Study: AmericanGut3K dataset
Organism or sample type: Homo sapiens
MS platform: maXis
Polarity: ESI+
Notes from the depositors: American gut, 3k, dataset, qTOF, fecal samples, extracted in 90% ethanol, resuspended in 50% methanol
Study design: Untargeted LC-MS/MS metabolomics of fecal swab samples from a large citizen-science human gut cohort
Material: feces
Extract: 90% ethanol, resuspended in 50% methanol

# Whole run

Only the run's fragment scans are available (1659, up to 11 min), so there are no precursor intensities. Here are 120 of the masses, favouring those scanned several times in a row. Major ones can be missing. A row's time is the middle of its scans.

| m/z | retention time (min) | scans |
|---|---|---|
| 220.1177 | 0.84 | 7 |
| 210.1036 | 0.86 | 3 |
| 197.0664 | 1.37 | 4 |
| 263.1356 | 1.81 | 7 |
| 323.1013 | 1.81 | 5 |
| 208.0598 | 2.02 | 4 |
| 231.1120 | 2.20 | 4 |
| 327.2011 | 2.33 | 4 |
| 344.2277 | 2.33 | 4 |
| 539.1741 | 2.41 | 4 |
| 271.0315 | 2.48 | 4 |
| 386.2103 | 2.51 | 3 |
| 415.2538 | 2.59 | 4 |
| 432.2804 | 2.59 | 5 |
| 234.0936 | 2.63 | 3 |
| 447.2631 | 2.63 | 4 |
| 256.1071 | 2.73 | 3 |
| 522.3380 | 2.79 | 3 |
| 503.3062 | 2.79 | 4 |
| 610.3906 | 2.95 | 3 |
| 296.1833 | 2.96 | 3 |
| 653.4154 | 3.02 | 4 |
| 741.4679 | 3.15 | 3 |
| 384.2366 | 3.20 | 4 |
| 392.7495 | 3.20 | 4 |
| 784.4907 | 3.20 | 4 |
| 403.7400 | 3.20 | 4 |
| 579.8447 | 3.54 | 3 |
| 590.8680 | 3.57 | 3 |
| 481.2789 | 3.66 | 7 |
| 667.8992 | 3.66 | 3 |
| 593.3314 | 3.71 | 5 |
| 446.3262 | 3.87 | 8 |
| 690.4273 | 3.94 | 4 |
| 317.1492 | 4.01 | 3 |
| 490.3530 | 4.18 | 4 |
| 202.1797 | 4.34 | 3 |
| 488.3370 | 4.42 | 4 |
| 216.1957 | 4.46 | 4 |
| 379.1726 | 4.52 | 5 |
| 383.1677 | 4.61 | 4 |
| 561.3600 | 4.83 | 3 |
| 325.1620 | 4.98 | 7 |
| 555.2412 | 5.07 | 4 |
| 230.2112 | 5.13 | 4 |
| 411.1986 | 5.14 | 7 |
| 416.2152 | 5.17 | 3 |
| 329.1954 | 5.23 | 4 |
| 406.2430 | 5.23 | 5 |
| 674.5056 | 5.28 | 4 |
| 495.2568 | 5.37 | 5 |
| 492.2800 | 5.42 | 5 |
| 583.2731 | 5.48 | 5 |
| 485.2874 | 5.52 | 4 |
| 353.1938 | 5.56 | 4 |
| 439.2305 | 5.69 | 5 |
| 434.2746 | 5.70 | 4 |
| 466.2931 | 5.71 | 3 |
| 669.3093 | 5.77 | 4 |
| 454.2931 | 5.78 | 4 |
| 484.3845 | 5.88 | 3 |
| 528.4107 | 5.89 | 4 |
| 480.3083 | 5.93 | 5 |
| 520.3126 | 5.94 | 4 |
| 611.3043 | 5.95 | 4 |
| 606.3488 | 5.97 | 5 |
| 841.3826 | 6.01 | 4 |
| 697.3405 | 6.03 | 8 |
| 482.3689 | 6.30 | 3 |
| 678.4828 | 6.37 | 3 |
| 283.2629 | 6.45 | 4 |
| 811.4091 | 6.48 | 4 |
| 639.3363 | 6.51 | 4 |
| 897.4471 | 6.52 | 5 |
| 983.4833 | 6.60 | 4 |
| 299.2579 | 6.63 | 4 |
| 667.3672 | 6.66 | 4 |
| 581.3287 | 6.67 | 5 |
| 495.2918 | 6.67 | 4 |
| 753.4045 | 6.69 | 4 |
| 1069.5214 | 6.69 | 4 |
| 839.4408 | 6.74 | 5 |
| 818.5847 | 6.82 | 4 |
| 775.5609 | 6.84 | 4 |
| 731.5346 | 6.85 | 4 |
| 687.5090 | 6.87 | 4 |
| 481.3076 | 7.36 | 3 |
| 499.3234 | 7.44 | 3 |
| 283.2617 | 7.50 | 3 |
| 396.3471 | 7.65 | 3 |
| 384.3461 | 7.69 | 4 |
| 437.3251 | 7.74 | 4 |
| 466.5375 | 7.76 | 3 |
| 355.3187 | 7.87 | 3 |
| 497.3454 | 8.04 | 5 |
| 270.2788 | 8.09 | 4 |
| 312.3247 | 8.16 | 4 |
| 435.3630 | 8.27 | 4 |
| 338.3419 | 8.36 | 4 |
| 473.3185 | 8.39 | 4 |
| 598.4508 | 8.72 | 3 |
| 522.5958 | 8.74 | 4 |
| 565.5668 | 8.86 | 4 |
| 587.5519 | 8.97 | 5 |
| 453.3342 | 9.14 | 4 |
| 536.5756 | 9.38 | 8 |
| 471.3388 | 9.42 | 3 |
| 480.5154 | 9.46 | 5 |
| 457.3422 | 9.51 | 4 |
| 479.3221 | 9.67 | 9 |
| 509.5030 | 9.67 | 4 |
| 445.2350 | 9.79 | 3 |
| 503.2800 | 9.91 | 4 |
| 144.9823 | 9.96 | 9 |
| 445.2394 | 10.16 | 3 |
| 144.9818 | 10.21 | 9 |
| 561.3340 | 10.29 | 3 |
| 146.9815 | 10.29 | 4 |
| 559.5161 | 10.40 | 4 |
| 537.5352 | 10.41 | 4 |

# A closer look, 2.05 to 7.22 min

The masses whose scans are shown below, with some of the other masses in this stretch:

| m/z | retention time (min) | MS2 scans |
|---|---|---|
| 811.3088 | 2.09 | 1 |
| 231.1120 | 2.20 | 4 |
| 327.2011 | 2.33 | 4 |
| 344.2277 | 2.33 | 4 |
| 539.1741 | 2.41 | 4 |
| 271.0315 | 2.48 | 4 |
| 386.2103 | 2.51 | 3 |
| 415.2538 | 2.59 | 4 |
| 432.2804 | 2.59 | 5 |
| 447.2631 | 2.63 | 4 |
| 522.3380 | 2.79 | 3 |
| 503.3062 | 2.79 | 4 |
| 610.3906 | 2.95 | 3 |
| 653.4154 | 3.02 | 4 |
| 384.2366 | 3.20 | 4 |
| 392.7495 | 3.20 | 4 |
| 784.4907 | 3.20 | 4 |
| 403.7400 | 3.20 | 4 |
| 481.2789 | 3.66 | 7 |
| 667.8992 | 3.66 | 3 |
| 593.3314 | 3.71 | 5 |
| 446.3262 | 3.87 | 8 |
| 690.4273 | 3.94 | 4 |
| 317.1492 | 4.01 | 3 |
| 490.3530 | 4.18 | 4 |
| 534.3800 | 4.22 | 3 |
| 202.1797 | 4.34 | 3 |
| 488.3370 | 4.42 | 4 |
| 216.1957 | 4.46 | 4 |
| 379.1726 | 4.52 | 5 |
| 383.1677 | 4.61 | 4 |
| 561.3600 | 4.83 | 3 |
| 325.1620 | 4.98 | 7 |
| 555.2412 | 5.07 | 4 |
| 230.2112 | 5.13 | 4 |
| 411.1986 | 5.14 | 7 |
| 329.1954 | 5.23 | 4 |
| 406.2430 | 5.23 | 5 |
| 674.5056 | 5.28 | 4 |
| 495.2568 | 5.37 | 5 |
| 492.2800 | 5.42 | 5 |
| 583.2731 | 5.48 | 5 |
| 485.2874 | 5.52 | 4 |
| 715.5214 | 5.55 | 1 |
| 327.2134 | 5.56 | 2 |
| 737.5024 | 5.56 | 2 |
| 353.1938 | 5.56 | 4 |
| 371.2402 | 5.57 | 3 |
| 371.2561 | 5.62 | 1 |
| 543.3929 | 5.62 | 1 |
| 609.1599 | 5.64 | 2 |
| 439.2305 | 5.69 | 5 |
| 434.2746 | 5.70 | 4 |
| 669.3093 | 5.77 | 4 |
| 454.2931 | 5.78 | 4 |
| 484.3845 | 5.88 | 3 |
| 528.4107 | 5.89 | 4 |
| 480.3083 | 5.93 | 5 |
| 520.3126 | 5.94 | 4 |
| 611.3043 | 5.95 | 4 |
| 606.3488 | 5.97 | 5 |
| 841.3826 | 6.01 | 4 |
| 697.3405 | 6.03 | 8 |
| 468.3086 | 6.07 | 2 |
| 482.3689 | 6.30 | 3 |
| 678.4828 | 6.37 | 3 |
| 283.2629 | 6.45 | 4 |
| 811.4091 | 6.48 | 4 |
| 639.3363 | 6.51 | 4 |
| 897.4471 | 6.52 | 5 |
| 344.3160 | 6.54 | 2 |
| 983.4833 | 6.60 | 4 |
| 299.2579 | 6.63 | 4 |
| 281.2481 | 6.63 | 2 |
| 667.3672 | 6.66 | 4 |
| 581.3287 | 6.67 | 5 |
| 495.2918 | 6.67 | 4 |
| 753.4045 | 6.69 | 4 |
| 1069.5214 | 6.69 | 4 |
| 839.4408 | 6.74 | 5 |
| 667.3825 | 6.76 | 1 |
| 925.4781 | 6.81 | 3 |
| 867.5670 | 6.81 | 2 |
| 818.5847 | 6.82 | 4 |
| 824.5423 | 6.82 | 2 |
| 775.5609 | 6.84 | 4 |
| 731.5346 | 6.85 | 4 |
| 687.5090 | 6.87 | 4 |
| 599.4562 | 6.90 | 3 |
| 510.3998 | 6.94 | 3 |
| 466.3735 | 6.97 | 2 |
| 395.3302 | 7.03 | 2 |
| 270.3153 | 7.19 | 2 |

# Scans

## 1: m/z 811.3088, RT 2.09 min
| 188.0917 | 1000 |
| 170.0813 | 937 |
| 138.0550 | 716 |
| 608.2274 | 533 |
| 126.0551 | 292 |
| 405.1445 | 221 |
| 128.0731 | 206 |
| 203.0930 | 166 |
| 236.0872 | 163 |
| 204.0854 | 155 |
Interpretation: Neutral losses: C8H13NO5 to 608.2274. Fragments with one fitting formula: 170.0813 C8H12NO3+, 138.0550 C7H8NO2+, 126.0551 C6H8NO2+.

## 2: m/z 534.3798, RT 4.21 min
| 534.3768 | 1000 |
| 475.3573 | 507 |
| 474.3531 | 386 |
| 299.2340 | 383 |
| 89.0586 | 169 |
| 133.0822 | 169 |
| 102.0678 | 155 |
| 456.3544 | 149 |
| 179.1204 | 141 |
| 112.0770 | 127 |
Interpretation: Ion formula probably C31H52NO6+. A better scan would help confirm this.

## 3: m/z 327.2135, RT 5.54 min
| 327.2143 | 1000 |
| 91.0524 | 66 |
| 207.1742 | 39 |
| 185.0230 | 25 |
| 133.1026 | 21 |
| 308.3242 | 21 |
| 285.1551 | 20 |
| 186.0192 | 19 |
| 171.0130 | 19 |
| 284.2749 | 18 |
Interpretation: Composition C16H32NaO5+; not identified further. This ion alone may not settle the call.

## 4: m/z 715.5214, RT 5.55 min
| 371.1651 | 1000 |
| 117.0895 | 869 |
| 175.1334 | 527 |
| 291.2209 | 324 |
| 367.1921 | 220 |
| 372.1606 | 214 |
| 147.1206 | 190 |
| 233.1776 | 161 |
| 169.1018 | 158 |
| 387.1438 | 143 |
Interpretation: Ion formula probably C36H75O13+.

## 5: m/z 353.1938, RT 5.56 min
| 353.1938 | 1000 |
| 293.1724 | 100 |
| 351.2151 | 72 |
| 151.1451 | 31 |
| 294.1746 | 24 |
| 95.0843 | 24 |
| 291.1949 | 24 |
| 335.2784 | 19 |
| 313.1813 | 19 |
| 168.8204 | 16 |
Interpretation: Ion formula probably C17H30NaO6+.

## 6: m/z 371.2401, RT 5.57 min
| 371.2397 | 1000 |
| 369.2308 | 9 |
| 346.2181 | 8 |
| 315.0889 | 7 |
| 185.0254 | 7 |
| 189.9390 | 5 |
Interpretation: Ion formula probably C18H36NaO6+. A better scan would help confirm this.

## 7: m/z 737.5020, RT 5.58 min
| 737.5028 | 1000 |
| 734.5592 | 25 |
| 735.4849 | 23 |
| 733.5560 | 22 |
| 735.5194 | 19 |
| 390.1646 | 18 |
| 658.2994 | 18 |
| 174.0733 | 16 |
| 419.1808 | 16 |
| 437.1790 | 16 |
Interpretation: Ion formula probably C36H74NaO13+. This ion alone may not settle the call.

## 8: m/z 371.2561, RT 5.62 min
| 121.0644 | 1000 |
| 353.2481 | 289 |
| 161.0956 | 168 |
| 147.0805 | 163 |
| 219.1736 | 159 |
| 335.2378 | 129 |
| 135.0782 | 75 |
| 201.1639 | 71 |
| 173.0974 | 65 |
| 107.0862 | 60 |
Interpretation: Ion C24H35O3+, likely [M+H]+ of C24H34O3; structure open. (p = 0.87). Likely class: Steroids and steroid derivatives.
Peak assignments: 107.0862 C8H11+; 121.0644 C8H9O+; 147.0805 C10H11O+; 161.0956 C11H13O+; 201.1639 C15H21+ (C9H14O3 lost); 219.1736 C15H23O+ (C9H12O2 lost); 335.2378 C24H31O+ (2 H2O lost); 353.2481 C24H33O2+ (H2O lost)
Chance of each structure for C24H34O3 [M+H]+: 3-Oxochola-1,4-dien-24-oic Acid, CC(CCC(=O)O)C1CCC2C3CCC4=CC(=O)C=CC4(C)C3CCC12C (50%); CCCCC(=O)OC1CCC2C3CCc4cc(OC)ccc4C3CCC12C (4%); other (46%)

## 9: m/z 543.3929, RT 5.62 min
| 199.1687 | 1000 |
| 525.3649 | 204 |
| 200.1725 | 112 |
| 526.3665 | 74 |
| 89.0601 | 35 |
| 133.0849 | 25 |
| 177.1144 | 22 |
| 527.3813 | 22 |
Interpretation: Ion formula probably C36H51N2O2+. This ion alone may not settle the call. (p = 0.50).
Peak assignments: 199.1687 C12H23O2+

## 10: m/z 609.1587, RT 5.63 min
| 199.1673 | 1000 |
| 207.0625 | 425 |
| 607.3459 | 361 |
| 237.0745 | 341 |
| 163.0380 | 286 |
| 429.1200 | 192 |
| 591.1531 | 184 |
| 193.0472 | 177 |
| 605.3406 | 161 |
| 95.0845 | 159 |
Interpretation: Composition C31H29O13+; not identified further. A better scan would help confirm this.

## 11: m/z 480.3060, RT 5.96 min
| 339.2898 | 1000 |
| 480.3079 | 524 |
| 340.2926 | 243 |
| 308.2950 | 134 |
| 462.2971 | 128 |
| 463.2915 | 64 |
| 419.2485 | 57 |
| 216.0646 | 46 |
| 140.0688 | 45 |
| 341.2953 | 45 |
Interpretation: Lipid: LPE 18:1 (C23H46NO7P, [M+H]+).
Peak assignments: 308.2950 C20H38NO+ (C3H9O6P lost); 339.2898 C21H39O3+ (C2H8NO4P lost); 462.2971 C23H45NO6P+ (H2O lost); 480.3079 precursor

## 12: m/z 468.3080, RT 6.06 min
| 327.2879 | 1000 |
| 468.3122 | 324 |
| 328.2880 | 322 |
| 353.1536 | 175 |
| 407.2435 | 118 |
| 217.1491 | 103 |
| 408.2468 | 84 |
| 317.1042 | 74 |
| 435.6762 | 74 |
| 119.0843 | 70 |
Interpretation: [M+H]+ of LPE 17:0, C22H46NO7P (rule-based lipid annotation).
Peak assignments: 119.0843 C9H11+; 327.2879 C20H39O3+ (C2H8NO4P lost); 468.3122 precursor

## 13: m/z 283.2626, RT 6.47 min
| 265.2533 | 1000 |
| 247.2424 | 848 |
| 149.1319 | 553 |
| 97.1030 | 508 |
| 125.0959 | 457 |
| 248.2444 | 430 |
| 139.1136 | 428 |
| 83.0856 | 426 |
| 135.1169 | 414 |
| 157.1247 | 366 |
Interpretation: Composition C18H35O2+; not identified further. (p = 1.00).
Peak assignments: 83.0856 C6H11+; 125.0959 C8H13O+ (C10H22O lost); 135.1169 C10H15+; 149.1319 C11H17+; 247.2424 C18H31+ (2 H2O lost); 265.2533 C18H33O+ (H2O lost)

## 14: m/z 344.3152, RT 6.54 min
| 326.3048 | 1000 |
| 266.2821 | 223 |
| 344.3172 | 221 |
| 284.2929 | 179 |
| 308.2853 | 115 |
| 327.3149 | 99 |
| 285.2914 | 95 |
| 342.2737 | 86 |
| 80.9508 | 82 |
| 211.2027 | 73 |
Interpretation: [M+H]+ of Cer 20:0;O2, C20H41NO3. (p = 0.93).
Peak assignments: 266.2821 C18H36N+ (C2H6O3 lost); 284.2929 C18H38NO+ (C2H4O2 lost); 326.3048 C20H40NO2+ (H2O lost); 344.3172 precursor

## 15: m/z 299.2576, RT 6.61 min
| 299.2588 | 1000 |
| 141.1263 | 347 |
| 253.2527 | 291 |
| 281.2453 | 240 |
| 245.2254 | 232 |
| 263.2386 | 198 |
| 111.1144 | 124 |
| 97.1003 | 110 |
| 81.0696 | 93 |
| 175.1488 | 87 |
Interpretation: Composition C18H35O3+; not identified further. (p = 1.00).
Peak assignments: 81.0696 C6H9+; 97.1003 C7H13+; 141.1263 C9H17O+ (C9H18O2 lost); 245.2254 C18H29+ (3 H2O lost); 253.2527 C17H33O+ (CH2O2 lost); 281.2453 C18H33O2+ (H2O lost); 299.2588 precursor

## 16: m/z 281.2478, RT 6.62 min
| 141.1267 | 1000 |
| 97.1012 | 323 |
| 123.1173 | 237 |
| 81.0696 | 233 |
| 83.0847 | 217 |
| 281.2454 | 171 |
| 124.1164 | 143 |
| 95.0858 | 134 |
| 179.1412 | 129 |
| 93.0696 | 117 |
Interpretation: Composition C18H33O2+; not identified further. (p = 1.00).
Peak assignments: 81.0696 C6H9+; 83.0847 C6H11+ (C12H22O2 lost); 93.0696 C7H9+ (C11H24O2 lost); 95.0858 C7H11+ (C11H22O2 lost); 97.1012 C7H13+ (C11H20O2 lost); 123.1173 C9H15+ (C9H18O2 lost); 141.1267 C9H17O+ (C9H16O lost); 281.2454 precursor

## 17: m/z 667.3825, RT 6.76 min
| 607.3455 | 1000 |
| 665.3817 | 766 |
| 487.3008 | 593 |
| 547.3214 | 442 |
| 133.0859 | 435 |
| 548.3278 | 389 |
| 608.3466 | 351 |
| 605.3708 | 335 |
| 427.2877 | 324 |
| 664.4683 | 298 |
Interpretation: Fragments with one fitting formula: 133.0859 C6H13O3+.

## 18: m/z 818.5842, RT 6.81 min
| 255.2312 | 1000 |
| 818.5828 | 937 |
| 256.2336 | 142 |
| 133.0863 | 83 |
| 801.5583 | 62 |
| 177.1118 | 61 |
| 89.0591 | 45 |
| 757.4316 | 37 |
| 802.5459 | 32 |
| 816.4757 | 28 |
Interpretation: Likely CCCCCCCCCCCCCC(=O)OCCOCCOCCOCCOCCOCCOCCOCCOCCOCCOCCOCCOCCO or a close isomer (C40H80O15, [M+NH4]+). (p = 0.76). Likely class: Fatty Acyls.
Peak assignments: 89.0591 C4H9O2+; 133.0863 C6H13O3+; 177.1118 C8H17O4+; 255.2312 C16H31O2+; 801.5583 C40H81O15+ (NH3 lost); 818.5828 precursor

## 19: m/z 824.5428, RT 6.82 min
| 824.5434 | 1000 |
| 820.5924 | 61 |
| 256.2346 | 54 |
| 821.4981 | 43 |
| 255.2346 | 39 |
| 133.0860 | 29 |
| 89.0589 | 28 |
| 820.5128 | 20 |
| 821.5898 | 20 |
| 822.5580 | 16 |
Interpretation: Fragments with one fitting formula: 133.0860 C6H13O3+, 89.0589 C4H9O2+.

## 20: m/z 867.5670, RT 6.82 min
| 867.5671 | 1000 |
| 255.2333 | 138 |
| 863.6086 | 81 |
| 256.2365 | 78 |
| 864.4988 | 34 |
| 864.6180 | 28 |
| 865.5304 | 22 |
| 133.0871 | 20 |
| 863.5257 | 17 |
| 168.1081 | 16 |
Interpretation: Ion formula probably C42H84NaO16+. This ion alone may not settle the call.

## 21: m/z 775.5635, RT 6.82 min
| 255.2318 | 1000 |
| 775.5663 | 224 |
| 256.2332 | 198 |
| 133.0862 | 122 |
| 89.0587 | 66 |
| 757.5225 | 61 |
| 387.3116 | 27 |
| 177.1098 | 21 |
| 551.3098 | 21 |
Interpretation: Fragments with one fitting formula: 133.0862 C6H13O3+, 89.0587 C4H9O2+.

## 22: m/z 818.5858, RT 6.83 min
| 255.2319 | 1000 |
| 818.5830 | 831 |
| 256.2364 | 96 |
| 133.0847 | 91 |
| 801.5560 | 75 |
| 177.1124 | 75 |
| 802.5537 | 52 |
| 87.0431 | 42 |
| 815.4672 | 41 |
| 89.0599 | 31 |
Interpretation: Likely CCCCCCCCCCCCCC(=O)OCCOCCOCCOCCOCCOCCOCCOCCOCCOCCOCCOCCOCCO or a close isomer (C40H80O15, [M+NH4]+). (p = 0.76). Likely class: Fatty Acyls.
Peak assignments: 87.0431 C4H7O2+; 133.0847 C6H13O3+; 177.1124 C8H17O4+; 255.2319 C16H31O2+; 801.5560 C40H81O15+ (NH3 lost); 802.5537 C39H80NO15+ (CH4 lost); 818.5830 precursor

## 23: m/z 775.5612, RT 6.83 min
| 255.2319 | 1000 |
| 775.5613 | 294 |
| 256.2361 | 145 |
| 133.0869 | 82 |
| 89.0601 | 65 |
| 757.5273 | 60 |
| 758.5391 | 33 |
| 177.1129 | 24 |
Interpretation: Ion formula probably C39H81O14+. The selected precursor is its M+2 isotope peak. (p = 0.63)

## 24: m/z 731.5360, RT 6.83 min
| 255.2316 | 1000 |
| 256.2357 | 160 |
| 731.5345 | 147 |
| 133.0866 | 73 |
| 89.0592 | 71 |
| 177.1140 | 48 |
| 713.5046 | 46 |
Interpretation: Fragments with one fitting formula: 133.0866 C6H13O3+, 89.0592 C4H9O2+.

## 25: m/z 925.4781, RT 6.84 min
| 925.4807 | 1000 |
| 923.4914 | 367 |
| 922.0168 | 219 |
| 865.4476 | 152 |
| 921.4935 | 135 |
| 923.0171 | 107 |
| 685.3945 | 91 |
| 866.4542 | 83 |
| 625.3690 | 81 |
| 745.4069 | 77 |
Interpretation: Ion formula probably C45H74NaO18+. A better scan would help confirm this.

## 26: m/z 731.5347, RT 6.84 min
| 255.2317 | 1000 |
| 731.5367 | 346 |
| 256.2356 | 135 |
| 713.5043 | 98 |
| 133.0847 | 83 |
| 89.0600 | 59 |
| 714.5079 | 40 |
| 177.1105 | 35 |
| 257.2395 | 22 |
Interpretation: Ion formula probably C37H77O13+. The selected precursor is its M+2 isotope peak. (p = 0.69)

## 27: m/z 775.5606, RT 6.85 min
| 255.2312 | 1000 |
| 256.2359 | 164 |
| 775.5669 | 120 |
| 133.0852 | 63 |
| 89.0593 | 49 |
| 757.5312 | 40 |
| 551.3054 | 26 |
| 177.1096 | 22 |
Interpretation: Ion formula probably C39H81O14+. The selected precursor is its M+2 isotope peak. (p = 0.62)

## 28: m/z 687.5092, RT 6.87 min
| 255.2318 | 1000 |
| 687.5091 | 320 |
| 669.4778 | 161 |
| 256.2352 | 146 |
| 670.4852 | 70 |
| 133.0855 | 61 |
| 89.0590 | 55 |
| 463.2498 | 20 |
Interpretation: Ion formula probably C35H73O12+. The selected precursor is its M+2 isotope peak. (p = 0.61)

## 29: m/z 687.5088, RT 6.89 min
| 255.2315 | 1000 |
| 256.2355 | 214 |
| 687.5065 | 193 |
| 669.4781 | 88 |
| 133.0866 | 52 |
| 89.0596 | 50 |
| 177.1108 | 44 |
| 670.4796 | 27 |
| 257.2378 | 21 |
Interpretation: Ion formula probably C35H73O12+. The selected precursor is its M+2 isotope peak. (p = 0.68)

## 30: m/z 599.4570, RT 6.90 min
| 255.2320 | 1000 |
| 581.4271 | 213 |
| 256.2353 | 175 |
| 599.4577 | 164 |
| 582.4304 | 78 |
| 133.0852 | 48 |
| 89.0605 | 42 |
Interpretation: Ion formula probably C31H65O10+. The selected precursor is its M+2 isotope peak. (p = 0.62)

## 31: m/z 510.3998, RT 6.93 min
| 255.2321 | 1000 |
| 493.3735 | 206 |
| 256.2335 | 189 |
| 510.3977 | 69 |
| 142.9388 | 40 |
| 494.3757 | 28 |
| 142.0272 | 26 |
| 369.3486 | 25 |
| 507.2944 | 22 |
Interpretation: Tentatively CCCCCCCCCCCCCC(=O)OCCOCCOCCOCCOCCOCCO or a related isomer (C26H52O8, [M+NH4]+). (p = 0.60). Likely class: Fatty Acyls.
Peak assignments: 255.2321 C16H31O2+; 493.3735 C26H53O8+ (NH3 lost); 510.3977 precursor

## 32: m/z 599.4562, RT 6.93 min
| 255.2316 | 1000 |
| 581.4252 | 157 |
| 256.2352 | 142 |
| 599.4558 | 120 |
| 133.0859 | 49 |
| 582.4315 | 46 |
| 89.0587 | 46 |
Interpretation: Ion formula probably C40H59N2O2+. This spectrum alone may not be enough to confirm it. (p = 0.63).
Peak assignments: 255.2316 C16H31O2+; 581.4252 C40H55NO2+•; 599.4558 precursor

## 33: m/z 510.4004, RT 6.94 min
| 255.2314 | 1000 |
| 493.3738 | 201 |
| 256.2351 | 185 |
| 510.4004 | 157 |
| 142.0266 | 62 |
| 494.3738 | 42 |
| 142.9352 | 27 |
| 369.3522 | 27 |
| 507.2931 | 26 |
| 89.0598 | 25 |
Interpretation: Tentatively CCCCCCCCCCCCCC(=O)OCCOCCOCCOCCOCCOCCO or a related isomer (C26H52O8, [M+NH4]+). (p = 0.60). Likely class: Fatty Acyls.
Peak assignments: 255.2314 C16H31O2+; 493.3738 C26H53O8+ (NH3 lost); 510.4004 precursor

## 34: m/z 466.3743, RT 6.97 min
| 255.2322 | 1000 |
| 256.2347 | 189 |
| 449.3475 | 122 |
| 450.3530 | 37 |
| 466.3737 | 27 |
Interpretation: Tentatively CCCCCCCCCCCCCC(=O)OCCOCCOCCOCCOCCO or a related isomer (C24H48O7, [M+NH4]+). (p = 0.67). Likely class: Fatty Acyls.
Peak assignments: 255.2322 C16H31O2+; 449.3475 C24H49O7+ (NH3 lost); 466.3737 precursor

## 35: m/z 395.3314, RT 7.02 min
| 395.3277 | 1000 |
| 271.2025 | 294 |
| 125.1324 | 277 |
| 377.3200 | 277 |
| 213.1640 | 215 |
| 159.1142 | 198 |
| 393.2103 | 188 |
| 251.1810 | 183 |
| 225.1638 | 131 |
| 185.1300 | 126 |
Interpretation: Ion formula probably C28H43O+.

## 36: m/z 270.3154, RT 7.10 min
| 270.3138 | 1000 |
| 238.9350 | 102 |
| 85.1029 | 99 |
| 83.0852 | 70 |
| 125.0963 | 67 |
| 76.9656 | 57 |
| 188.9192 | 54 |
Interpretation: Ion formula probably C18H40N+.

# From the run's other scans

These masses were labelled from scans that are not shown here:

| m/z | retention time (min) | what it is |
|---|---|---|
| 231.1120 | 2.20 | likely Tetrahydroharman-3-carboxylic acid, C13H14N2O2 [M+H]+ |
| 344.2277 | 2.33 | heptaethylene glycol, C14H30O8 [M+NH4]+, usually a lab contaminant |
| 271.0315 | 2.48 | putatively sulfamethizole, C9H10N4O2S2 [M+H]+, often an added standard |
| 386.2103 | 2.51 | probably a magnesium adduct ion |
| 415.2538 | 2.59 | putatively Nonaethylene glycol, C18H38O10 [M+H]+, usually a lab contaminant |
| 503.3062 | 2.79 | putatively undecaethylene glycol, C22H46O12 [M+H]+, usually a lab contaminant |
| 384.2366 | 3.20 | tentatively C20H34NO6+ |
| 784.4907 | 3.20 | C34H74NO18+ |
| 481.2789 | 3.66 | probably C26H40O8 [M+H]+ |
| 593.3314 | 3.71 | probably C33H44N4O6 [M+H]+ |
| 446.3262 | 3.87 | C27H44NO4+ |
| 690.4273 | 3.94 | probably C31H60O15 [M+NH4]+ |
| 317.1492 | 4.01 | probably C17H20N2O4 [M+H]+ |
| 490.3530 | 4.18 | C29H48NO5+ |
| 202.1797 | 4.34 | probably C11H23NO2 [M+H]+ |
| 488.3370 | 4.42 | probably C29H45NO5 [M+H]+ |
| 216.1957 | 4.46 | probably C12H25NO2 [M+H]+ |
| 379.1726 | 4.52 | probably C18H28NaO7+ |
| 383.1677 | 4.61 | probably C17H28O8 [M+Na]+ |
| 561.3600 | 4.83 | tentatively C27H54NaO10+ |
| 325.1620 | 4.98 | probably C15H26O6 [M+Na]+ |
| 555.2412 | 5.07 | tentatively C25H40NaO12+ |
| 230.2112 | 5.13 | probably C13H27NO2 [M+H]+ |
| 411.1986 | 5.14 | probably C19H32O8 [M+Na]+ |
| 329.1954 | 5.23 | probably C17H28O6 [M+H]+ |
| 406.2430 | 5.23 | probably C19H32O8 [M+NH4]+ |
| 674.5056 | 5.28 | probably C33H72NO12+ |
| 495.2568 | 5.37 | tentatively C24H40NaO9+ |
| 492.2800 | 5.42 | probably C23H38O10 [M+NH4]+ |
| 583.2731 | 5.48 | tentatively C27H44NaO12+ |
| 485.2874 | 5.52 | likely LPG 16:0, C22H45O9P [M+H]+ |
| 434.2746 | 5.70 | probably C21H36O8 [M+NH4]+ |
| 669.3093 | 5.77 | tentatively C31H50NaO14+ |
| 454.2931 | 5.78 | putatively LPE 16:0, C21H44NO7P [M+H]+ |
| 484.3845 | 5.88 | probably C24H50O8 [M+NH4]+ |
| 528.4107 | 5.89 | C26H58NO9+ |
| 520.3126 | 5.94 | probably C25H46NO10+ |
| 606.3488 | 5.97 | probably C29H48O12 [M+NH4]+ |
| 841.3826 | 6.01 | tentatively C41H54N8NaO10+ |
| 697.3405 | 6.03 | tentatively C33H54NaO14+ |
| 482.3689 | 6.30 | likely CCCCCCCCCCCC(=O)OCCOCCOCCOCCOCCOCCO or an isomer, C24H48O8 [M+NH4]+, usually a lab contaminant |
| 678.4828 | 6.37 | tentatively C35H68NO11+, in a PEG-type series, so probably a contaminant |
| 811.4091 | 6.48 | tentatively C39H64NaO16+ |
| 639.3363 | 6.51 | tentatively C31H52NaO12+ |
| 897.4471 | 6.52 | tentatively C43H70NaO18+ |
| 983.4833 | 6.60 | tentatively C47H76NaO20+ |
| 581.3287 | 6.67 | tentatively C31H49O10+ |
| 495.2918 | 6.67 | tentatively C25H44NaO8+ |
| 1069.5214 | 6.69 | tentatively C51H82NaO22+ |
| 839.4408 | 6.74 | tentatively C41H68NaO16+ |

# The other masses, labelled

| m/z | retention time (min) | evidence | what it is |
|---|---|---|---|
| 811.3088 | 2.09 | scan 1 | unlabelled |
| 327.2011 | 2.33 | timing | probably [M+H]+ of the molecule that gives 344.2277 (heptaethylene glycol), usually a lab contaminant |
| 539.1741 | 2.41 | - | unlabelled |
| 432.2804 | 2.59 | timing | probably [M+NH4]+ of the molecule that gives 415.2538 (putatively Nonaethylene glycol), usually a lab contaminant |
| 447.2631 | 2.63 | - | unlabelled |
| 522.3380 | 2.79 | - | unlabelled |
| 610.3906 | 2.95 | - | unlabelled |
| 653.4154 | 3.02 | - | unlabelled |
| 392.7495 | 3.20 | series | likely an ethoxylated polymer, one of a series with steps of C2H4O |
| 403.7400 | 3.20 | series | likely an ethoxylated polymer, one of a series with steps of C2H4O |
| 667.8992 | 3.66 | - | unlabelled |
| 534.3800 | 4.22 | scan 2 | tentatively C31H52NO6+ |
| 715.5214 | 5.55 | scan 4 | tentatively C36H75O13+ |
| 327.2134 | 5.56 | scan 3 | probably C16H32NaO5+ |
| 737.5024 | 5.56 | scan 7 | tentatively C36H74NaO13+ |
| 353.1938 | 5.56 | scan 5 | tentatively C17H30NaO6+ |
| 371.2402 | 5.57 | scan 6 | tentatively C18H36NaO6+ |
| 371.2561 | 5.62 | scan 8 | probably C24H34O3 [M+H]+ |
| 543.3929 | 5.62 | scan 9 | tentatively C36H51N2O2+ |
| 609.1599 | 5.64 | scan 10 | probably C31H29O13+ |
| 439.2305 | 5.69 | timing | probably [M+Na]+ of the molecule that gives 434.2746 (C21H36O8) |
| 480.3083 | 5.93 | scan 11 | LPE 18:1, C23H46NO7P [M+H]+ |
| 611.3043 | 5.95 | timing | probably [M+Na]+ of the molecule that gives 606.3488 (C29H48O12) |
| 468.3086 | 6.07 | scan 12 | LPE 17:0, C22H46NO7P [M+H]+ |
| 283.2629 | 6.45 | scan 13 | C18H35O2+ |
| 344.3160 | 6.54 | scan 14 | Cer 20:0;O2, C20H41NO3 [M+H]+ |
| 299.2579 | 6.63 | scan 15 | C18H35O3+ |
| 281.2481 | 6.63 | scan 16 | C18H33O2+ |
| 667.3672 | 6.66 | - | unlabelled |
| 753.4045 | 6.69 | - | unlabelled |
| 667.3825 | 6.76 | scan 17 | unlabelled |
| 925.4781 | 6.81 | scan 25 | tentatively C45H74NaO18+ |
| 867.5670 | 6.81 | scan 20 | tentatively C42H84NaO16+ |
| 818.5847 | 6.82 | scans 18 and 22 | likely CCCCCCCCCCCCCC(=O)OCCOCCOCCOCCOCCOCCOCCOCCOCCOCCOCCOCCOCCO or an isomer, C40H80O15 [M+NH4]+, usually a lab contaminant |
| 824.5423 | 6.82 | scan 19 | unlabelled |
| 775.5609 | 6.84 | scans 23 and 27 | perhaps an isotope peak of C39H81O14+ |
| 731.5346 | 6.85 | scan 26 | perhaps an isotope peak of C37H77O13+ |
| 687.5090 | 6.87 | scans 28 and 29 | perhaps an isotope peak of C35H73O12+ |
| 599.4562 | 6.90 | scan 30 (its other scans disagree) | perhaps an isotope peak of C31H65O10+ |
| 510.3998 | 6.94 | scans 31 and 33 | tentatively CCCCCCCCCCCCCC(=O)OCCOCCOCCOCCOCCOCCO or an isomer, C26H52O8 [M+NH4]+, usually a lab contaminant |
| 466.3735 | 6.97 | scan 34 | tentatively CCCCCCCCCCCCCC(=O)OCCOCCOCCOCCOCCO or an isomer, C24H48O7 [M+NH4]+, usually a lab contaminant |
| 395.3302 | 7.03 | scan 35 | tentatively C28H43O+ |
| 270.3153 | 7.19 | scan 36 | tentatively C18H40N+ |

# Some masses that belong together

- At 2.33 min, 2 masses probably come from one molecule, heptaethylene glycol (C14H30O8), usually a lab contaminant: 344.2277 [M+NH4]+ and 327.2011 [M+H]+.
- At 2.59 min, 2 masses probably come from one molecule, putatively Nonaethylene glycol (C18H38O10), usually a lab contaminant: 415.2538 [M+H]+ and 432.2804 [M+NH4]+.
- At 5.70 min, 2 masses probably come from one molecule, C21H36O8: 434.2746 [M+NH4]+ and 439.2305 [M+Na]+.
- At 5.97 min, 2 masses probably come from one molecule, C29H48O12: 606.3488 [M+NH4]+ and 611.3043 [M+Na]+.